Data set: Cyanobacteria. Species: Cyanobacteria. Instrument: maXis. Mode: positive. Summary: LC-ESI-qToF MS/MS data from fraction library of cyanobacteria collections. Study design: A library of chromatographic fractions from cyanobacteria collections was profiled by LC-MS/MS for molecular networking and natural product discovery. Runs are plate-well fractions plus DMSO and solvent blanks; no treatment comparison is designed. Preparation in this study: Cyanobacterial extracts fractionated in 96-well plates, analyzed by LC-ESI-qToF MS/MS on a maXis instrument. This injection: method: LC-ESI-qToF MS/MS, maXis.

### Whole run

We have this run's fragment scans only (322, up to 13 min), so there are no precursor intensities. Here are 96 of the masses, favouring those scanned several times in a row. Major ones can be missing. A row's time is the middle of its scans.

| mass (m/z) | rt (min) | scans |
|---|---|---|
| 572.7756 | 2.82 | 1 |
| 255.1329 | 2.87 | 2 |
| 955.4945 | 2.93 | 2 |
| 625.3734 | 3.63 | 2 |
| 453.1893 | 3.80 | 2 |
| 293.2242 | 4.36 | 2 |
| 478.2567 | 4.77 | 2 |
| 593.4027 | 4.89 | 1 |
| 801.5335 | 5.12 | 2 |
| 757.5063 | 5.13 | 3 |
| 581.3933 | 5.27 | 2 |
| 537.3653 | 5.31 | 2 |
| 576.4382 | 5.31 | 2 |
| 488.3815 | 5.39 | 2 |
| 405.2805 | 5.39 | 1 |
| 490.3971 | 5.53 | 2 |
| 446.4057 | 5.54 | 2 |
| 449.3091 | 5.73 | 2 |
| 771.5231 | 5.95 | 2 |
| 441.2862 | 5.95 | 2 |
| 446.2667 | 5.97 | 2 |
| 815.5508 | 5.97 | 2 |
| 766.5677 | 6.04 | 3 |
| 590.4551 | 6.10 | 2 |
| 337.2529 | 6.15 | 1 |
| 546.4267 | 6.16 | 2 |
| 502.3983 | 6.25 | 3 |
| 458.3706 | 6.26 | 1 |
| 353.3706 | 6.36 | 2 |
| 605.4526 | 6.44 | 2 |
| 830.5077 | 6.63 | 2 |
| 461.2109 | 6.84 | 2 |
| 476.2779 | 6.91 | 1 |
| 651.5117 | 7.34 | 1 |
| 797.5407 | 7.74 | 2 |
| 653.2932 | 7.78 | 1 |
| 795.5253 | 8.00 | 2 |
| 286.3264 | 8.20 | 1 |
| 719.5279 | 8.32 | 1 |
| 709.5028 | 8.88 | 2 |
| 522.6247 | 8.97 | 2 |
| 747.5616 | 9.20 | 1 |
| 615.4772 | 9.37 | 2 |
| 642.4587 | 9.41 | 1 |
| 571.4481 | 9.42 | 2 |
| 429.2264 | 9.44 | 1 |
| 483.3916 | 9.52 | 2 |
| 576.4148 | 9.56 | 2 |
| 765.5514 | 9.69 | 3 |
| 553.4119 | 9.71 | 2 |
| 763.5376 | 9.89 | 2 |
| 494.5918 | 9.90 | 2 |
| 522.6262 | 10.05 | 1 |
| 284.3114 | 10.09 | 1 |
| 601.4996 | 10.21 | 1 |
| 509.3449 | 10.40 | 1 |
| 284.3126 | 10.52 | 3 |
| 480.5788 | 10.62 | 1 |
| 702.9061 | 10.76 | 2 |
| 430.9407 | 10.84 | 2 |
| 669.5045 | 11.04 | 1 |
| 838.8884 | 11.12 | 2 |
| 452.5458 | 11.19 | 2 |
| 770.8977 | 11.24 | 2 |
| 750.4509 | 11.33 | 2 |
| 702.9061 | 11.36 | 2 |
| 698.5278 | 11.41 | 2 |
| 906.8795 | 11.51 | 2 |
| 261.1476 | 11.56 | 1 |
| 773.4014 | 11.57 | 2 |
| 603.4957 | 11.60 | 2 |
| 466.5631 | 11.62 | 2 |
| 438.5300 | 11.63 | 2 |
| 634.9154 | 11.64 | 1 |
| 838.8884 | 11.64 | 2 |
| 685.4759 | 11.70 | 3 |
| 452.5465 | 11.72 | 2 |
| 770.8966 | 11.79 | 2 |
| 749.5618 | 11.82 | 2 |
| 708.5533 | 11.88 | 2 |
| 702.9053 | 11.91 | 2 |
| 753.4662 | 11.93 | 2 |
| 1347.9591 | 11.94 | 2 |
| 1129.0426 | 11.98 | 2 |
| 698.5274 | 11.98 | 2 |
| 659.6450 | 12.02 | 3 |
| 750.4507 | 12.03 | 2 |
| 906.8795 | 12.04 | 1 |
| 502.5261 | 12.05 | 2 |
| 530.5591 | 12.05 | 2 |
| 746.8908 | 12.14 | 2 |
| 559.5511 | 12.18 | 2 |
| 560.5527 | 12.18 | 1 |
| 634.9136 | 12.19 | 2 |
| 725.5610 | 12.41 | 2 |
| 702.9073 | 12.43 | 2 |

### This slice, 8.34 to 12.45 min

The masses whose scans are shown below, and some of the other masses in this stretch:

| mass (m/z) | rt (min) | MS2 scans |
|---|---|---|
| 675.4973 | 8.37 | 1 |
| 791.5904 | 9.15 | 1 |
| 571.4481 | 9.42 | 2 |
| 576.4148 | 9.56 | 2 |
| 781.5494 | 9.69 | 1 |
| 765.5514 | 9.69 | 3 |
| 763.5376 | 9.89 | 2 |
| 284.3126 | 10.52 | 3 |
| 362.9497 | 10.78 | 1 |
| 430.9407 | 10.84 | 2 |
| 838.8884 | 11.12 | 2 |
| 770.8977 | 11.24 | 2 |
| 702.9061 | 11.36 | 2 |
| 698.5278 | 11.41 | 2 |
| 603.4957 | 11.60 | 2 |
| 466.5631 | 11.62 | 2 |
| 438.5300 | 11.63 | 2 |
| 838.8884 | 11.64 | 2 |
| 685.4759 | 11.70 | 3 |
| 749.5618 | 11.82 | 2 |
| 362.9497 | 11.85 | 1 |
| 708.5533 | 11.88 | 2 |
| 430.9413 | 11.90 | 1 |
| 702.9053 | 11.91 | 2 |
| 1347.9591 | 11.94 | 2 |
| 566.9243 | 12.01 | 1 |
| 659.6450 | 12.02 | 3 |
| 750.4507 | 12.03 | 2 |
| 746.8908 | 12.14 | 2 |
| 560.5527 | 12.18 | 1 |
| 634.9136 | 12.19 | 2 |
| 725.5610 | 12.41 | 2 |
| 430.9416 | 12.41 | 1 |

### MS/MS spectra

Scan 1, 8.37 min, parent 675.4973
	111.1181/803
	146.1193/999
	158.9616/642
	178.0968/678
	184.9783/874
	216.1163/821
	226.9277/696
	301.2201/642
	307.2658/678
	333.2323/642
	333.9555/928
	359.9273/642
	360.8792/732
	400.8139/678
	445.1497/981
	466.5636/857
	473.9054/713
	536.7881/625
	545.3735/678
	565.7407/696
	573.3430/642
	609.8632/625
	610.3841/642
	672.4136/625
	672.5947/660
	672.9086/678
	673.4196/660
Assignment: Best ion formula, uncertain: C37H72O8P+.

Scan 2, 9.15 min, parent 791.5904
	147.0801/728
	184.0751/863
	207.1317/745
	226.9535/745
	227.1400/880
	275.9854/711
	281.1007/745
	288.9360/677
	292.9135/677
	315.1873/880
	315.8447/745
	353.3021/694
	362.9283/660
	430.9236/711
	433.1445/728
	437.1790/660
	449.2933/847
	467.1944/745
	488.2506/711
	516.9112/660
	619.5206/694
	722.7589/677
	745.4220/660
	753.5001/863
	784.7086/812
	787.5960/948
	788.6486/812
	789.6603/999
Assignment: Best ion formula, uncertain: C42H84N2O9P+.

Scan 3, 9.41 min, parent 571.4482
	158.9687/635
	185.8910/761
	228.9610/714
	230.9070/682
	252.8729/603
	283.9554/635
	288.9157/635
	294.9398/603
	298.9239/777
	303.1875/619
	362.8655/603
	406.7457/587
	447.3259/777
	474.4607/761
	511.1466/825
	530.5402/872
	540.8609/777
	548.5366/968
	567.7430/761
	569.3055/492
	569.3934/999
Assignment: Best ion formula, uncertain: C35H64KO3+. Another ion of the same compound would help confirm this.

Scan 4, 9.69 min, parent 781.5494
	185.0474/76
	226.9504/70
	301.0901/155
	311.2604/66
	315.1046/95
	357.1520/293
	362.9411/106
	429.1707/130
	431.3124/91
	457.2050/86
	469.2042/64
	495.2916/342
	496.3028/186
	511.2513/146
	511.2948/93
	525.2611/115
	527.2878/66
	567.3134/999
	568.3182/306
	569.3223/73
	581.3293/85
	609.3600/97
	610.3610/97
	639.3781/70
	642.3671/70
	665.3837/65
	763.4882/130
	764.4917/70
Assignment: A weak lead: PE 38:6, C43H74NO8P, [M+NH4]+. (p = 0.56).
Fragment ions: m/z 457.2050 C21H34N2O7P+; m/z 469.2042 C22H34N2O7P+; m/z 496.3028 C23H47NO8P+; m/z 511.2948 C26H44N2O6P+; m/z 525.2611 C27H42O8P+; m/z 527.2878 C26H44N2O7P+; m/z 639.3781 C33H56N2O8P+

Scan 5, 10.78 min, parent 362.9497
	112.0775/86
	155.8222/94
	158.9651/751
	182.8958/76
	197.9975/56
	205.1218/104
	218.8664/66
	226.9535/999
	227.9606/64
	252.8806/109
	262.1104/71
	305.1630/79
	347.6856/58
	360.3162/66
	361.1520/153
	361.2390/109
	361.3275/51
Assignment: Reads as inorganic or metal-containing ion. (p = 0.80)

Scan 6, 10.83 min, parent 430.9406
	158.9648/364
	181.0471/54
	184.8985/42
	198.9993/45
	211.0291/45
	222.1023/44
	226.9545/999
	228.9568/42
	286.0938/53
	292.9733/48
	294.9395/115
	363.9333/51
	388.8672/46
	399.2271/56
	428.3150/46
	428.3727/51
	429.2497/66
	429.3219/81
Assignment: Reads as inorganic or metal-containing ion. (p = 0.80)

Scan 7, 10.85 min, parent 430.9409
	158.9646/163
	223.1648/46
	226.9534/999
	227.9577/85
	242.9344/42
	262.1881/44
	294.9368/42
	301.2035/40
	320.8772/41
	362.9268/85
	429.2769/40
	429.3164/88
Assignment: Reads as inorganic or metal-containing ion. (p = 0.80)

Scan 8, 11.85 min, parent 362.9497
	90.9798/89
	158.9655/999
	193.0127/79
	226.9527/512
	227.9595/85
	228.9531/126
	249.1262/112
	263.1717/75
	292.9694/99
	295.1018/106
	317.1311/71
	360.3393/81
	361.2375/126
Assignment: Reads as inorganic or metal-containing ion. (p = 0.80)

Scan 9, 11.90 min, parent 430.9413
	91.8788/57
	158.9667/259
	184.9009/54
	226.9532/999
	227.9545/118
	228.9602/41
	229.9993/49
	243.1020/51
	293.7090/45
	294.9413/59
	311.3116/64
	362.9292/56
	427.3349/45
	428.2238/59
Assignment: Reads as inorganic or metal-containing ion. (p = 0.80)

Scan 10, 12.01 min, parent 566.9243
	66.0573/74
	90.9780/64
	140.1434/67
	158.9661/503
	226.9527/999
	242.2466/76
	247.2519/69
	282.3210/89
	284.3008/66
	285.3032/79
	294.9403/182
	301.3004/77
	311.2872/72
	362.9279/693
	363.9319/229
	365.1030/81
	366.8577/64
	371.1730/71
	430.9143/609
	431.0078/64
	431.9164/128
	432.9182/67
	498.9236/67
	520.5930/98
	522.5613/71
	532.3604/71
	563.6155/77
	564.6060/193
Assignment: Reads as inorganic or metal-containing ion. (p = 0.80)

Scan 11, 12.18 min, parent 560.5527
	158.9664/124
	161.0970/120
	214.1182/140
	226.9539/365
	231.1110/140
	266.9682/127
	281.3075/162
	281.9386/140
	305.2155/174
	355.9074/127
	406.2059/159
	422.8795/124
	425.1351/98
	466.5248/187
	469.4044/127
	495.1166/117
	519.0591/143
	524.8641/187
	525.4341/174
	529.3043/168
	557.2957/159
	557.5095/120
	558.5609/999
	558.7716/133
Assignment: Best ion formula, uncertain: C36H75KN+. Another ion of the same compound would help confirm this.

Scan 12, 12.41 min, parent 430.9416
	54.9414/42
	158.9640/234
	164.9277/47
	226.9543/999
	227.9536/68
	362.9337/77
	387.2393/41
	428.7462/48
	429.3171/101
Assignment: Reads as inorganic or metal-containing ion. (p = 0.80)

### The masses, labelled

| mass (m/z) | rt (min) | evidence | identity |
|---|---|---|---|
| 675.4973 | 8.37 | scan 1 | tentatively C37H72O8P+ |
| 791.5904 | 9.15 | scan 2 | tentatively C42H84N2O9P+ |
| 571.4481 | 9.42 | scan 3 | tentatively C35H64KO3+ |
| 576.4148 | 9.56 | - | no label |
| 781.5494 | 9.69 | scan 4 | tentatively PE 38:6, C43H74NO8P [M+NH4]+ |
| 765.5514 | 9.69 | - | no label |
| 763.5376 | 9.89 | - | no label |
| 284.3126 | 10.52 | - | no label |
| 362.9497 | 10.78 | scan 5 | probably an inorganic or metal-containing ion |
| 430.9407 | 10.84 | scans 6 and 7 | probably an inorganic or metal-containing ion |
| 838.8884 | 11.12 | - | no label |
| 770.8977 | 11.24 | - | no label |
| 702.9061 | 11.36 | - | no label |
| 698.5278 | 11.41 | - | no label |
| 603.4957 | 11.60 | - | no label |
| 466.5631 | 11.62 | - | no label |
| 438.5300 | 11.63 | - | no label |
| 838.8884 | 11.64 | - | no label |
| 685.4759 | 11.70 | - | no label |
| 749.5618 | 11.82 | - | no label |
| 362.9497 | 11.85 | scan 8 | probably an inorganic or metal-containing ion |
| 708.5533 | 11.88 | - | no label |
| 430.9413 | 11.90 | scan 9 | probably an inorganic or metal-containing ion |
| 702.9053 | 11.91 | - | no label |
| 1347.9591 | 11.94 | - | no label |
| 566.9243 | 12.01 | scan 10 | probably an inorganic or metal-containing ion |
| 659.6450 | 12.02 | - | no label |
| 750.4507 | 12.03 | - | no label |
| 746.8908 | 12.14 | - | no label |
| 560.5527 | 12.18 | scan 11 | tentatively C36H75KN+ |
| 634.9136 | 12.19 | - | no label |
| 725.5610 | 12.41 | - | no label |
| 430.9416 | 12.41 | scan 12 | probably an inorganic or metal-containing ion |